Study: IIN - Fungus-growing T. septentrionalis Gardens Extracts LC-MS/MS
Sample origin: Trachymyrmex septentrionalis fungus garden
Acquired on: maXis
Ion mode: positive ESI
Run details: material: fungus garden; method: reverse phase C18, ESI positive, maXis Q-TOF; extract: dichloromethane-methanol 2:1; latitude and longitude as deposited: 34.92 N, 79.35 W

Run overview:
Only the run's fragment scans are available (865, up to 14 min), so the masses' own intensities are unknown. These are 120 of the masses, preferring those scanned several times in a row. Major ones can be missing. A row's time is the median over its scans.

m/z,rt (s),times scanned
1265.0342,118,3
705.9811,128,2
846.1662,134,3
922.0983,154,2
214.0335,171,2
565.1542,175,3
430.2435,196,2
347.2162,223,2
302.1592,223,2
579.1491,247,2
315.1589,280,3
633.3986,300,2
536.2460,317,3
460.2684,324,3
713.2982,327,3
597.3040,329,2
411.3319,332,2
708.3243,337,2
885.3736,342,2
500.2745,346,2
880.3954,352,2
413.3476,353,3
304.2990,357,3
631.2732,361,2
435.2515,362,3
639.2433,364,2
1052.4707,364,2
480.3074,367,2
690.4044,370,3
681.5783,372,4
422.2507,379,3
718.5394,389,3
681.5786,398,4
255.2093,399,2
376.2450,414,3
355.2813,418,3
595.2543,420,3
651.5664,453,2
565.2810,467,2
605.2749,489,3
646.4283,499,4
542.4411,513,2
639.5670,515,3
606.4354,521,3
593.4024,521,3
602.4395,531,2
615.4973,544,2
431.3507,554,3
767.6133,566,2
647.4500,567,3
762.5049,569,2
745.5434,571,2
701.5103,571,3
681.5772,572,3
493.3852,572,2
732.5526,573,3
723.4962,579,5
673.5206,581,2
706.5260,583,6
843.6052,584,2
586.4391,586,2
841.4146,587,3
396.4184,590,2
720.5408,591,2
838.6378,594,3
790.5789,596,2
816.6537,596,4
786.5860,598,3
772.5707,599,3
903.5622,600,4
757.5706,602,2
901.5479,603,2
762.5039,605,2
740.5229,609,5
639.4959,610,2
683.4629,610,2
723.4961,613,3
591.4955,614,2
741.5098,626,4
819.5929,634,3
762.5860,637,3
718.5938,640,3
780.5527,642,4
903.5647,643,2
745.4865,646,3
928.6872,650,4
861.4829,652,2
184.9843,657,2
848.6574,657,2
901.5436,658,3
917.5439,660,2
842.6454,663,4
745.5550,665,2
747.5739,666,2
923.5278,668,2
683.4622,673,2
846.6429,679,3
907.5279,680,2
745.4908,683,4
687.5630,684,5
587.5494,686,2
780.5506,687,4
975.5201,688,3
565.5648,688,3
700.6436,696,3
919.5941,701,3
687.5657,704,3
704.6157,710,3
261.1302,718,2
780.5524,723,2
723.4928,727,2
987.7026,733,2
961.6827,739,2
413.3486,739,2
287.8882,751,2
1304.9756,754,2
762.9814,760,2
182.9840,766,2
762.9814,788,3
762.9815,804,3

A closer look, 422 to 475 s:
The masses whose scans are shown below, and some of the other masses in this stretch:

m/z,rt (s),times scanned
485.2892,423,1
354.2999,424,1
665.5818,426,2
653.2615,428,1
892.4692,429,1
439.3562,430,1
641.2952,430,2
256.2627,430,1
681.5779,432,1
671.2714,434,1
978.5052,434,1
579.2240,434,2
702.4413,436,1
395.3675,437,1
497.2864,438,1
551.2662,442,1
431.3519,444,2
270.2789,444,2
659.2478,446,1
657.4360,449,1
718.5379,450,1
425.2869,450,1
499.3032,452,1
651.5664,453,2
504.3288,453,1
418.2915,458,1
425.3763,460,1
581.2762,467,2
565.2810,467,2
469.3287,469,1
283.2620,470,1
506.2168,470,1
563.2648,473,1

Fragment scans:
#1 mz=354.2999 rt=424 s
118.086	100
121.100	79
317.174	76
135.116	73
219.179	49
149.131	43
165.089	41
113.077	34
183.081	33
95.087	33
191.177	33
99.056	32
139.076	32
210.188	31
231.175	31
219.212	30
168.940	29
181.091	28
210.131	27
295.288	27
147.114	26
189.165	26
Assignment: Composition C21H40NO3+; not identified further. Some main peaks are unassigned, so the spectrum may be mixed.

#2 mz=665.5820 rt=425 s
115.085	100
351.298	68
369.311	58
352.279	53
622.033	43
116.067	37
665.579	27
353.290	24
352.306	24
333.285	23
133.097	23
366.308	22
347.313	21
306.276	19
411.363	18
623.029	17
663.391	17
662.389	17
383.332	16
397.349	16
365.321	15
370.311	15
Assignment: Tentative composition C40H77N2O5+.
Peak formulas, by exact mass:
115.085 C5H11N2O+
133.097 C5H13N2O2+
306.276 C20H36NO+
347.313 C20H43O4+
351.298 C21H39N2O2+
365.321 C27H41+
369.311 C21H41N2O3+
665.579 C40H77N2O5+ (precursor)
Structure candidates for C40H76N2O5 [M+H]+, most likely first:
CCCCCCCCCCCCCC(CC(=O)NC(CCCN)C(=O)O)OC(=O)CCCCCCCCCC1CC1CCCCCC (14%)
CCCCCCCCCC=CCCCCCCCC(=O)OC(CCCCCCCC)CCCCCCC(=O)NC(CCCN)C(=O)O (9%)
other (77%)

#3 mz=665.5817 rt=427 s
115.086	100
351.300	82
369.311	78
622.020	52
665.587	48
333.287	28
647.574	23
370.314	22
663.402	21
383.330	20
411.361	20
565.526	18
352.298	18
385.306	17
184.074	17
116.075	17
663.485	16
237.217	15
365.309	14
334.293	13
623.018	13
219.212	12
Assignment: Tentative composition C40H77N2O5+.
Peak formulas, by exact mass:
115.086 C5H11N2O+
219.212 C16H27+
351.300 C21H39N2O2+
352.298 C25H38N+
369.311 C21H41N2O3+
385.306 C21H41N2O4+
411.361 C24H47N2O3+
565.526 C35H69N2O3+ loss of C5H8O2
647.574 C40H75N2O4+ loss of H2O
665.587 C40H77N2O5+ (precursor)
Structure candidates for C40H76N2O5 [M+H]+, most likely first:
CCCCCCCCCCCCCC(CC(=O)NC(CCCN)C(=O)O)OC(=O)CCCCCCCCCC1CC1CCCCCC (15%)
CCCCCCCCCC=CCCCCCCCC(=O)OC(CCCCCCCC)CCCCCCC(=O)NC(CCCN)C(=O)O (13%)
CCCCCCCCC=CCCCCCCCC(=O)OC(CCCCCCCC)CCCCCCCC(=O)NC(CCCN)C(=O)O (3%)
other (69%)

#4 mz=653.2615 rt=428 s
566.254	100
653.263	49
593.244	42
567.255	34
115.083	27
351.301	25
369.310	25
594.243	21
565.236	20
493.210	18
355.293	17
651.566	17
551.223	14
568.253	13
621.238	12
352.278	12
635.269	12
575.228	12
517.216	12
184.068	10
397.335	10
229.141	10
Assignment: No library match. No confident formula. Precursor loses CH4O to 621.238, C2H4O2 to 593.244.

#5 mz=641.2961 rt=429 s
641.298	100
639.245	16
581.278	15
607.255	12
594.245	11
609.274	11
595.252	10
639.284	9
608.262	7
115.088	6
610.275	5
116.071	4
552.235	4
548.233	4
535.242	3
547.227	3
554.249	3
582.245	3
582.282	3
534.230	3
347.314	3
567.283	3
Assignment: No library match. No confident formula. Precursor loses CH4O to 609.274, C2H6O to 595.252, C2H4O2 to 581.278. Small ions: 116.071 C5H10NO2+.

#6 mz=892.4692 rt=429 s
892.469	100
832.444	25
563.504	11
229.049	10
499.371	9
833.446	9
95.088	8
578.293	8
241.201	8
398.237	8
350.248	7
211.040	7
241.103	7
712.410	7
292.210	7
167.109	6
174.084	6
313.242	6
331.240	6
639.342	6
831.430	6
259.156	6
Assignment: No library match. No confident formula. Precursor loses C2H4O2 to 832.444, C6H12O6 to 712.410.

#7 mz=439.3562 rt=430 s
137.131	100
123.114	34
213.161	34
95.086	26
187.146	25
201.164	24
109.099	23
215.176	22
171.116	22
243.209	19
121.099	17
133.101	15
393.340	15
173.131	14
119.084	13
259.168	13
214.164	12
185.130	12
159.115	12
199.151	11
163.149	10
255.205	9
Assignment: Composition C30H47O2+; not identified further.
Peak formulas, by exact mass:
95.086 C7H11+
119.084 C9H11+
133.101 C10H13+
137.131 C10H17+
163.149 C12H19+
171.116 C13H15+
201.164 C15H21+
243.209 C18H27+ loss of C12H20O2
259.168 C17H23O2+ loss of C13H24

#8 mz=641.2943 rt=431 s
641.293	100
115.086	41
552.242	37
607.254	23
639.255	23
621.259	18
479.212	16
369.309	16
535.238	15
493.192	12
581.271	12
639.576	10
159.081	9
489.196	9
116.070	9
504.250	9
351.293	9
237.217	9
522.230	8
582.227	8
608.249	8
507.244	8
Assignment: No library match. No confident formula. Precursor loses C2H4O2 to 581.271. Small ions: 116.070 C5H10NO2+, 115.086 C5H11N2O+.

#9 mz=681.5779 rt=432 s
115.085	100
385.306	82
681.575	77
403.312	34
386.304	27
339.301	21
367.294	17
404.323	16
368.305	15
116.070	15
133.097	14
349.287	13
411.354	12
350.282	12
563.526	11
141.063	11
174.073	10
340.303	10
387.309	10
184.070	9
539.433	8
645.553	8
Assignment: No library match. No confident formula. Small ions: 116.070 C5H10NO2+, 115.085 C5H11N2O+.

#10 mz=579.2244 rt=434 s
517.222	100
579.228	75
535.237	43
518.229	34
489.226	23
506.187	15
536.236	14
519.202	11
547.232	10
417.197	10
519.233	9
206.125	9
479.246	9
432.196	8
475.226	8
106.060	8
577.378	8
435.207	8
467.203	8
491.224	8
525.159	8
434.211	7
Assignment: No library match. No confident formula. Precursor loses CO2 to 535.237, C2H4O2 to 519.202.

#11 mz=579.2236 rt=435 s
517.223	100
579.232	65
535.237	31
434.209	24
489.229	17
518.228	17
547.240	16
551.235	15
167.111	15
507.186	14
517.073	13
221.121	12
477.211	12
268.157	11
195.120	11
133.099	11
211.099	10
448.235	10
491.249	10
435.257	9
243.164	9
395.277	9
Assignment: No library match. Ranked ion formulas (unconfirmed): C27H33F2N4O8+, score 0.15. Precursor loses CO2 to 535.237.

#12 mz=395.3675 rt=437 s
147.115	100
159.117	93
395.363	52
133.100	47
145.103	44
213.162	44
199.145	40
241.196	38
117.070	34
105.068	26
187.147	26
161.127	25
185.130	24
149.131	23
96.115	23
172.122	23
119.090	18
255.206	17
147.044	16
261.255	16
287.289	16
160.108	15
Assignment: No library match. No confident formula. Small ions: 159.117 C12H15+, 117.070 C9H9+.

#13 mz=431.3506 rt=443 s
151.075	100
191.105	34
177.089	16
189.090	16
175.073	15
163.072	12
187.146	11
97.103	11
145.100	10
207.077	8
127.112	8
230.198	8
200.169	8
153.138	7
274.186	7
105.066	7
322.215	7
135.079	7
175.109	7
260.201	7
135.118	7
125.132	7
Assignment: Tentative composition C28H47O3+.
Peak formulas, by exact mass:
125.132 C9H17+
127.112 C8H15O+
151.075 C9H11O2+
189.090 C12H13O2+
191.105 C12H15O2+

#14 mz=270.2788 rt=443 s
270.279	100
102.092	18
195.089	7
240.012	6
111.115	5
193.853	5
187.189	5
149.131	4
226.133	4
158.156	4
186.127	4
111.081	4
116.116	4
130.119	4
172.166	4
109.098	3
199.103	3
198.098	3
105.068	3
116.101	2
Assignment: Tentative composition C17H36NO+.

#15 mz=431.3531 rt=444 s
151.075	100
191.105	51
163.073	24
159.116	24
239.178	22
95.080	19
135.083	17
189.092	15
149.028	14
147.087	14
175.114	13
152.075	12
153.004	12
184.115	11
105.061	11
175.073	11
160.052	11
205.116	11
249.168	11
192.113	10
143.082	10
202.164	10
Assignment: Tentative composition C28H47O3+. This scan alone may not settle the call. Some main peaks are unassigned, so the spectrum may be mixed.

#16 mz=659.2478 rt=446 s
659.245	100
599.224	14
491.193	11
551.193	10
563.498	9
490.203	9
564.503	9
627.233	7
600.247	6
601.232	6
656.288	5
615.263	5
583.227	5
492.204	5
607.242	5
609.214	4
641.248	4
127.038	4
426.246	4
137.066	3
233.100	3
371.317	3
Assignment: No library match. No confident formula. Precursor loses C2H4O2 to 599.224.

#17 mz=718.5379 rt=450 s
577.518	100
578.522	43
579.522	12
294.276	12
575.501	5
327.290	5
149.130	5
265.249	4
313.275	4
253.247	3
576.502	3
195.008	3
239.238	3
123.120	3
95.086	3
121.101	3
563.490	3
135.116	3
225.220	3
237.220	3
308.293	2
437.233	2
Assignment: Lipid: PE 34:1 (C39H76NO8P, [M+H]+).
Peak formulas, by exact mass:
327.290 C20H39O3+
575.501 C37H67O4+
577.518 C37H69O4+ loss of C2H8NO4P

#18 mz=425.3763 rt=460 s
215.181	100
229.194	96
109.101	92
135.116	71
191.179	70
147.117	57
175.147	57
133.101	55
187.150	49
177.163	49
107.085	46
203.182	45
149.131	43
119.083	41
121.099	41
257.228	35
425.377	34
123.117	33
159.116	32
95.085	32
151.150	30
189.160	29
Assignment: Composition C30H49O+; not identified further.
Peak formulas, by exact mass:
95.085 C7H11+
107.085 C8H11+
109.101 C8H13+
123.117 C9H15+
133.101 C10H13+
135.116 C10H15+
147.117 C11H15+
149.131 C11H17+
159.116 C12H15+
175.147 C13H19+
177.163 C13H21+
191.179 C14H23+
215.181 C16H23+
229.194 C17H25+ loss of C13H24O
425.377 C30H49O+ (precursor)

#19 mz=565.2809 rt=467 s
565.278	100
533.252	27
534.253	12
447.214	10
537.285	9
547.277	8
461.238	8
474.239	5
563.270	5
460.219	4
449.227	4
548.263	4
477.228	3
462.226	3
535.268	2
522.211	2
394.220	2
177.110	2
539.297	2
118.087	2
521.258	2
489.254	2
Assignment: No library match. No confident formula. Precursor loses CO to 537.285, CH4O to 533.252. Small ions: 118.087 C5H12NO2+.

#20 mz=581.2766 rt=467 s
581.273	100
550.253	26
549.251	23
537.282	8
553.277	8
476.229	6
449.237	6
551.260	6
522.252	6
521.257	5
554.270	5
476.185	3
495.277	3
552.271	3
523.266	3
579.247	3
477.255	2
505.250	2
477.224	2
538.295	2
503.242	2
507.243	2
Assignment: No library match. No confident formula. Precursor loses CH4O to 549.251, C2H4O2 to 521.257, C3H2O3 to 495.277, C5H8O4 to 449.237.

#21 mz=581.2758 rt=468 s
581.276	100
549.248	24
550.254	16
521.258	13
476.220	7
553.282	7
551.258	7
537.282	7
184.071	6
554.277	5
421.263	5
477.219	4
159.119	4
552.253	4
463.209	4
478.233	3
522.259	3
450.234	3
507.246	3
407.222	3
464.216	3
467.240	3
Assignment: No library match. No confident formula. Precursor loses CO to 553.282, CH4O to 549.248, C2H4O2 to 521.258.

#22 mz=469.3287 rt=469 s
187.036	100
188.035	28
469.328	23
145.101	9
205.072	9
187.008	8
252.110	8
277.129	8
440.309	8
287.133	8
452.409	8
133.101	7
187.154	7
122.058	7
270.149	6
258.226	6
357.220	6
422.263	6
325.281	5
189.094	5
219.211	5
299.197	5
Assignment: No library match. No confident formula. Small ions: 145.101 C11H13+, 133.101 C10H13+.

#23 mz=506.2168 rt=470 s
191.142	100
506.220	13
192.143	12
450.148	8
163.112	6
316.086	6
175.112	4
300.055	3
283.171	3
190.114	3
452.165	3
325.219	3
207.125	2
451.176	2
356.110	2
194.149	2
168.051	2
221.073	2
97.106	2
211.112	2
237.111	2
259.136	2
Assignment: Tentative composition C30H36NO2S2+.
Peak formulas, by exact mass:
163.112 C11H15O+
191.142 C13H19O+
506.220 C30H36NO2S2+ (precursor)

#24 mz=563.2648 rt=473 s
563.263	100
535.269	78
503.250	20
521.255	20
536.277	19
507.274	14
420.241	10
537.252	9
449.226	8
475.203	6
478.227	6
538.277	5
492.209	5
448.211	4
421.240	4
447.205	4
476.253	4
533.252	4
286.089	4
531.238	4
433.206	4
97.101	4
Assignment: Tentative composition C34H35N4O4+.
Peak formulas, by exact mass:
97.101 C7H13+
420.241 C29H30N3+ loss of C5H5NO4
475.203 C31H27N2O3+ loss of C3H8N2O
492.209 C34H26N3O+
507.274 C32H35N4O2+ loss of C2O2
521.255 C32H33N4O3+ loss of C2H2O
531.238 C33H31N4O3+ loss of CH4O
533.252 C33H33N4O3+ loss of CH2O
535.269 C33H35N4O3+ loss of CO
537.252 C32H33N4O4+ loss of C2H2
563.263 C34H35N4O4+ (precursor)

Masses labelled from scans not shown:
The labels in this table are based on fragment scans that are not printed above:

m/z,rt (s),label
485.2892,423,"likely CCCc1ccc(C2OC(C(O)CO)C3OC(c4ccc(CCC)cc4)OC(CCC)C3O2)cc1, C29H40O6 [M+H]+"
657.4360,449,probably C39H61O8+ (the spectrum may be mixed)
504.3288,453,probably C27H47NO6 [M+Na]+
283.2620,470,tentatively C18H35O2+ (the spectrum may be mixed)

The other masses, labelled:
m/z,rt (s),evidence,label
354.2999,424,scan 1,probably C21H40NO3+ (the spectrum may be mixed)
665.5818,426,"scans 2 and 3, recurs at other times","tentatively C40H77N2O5+ (perhaps background, or a peak's tail)"
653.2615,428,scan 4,unknown
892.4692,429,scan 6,unknown
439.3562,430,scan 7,C30H47O2+
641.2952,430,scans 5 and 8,unknown
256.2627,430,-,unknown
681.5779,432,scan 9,unknown
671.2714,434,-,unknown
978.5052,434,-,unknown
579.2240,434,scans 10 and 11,unknown
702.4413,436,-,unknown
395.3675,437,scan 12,unknown
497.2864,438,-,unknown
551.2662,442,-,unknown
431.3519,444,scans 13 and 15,tentatively C28H47O3+
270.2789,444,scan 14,tentatively C17H36NO+
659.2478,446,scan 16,unknown
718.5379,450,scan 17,"PE 34:1, C39H76NO8P [M+H]+"
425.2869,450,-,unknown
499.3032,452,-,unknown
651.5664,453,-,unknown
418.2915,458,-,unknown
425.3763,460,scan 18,C30H49O+
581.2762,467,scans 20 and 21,unknown
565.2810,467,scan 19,unknown
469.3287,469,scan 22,unknown
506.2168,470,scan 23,tentatively C30H36NO2S2+
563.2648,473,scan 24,tentatively C34H35N4O4+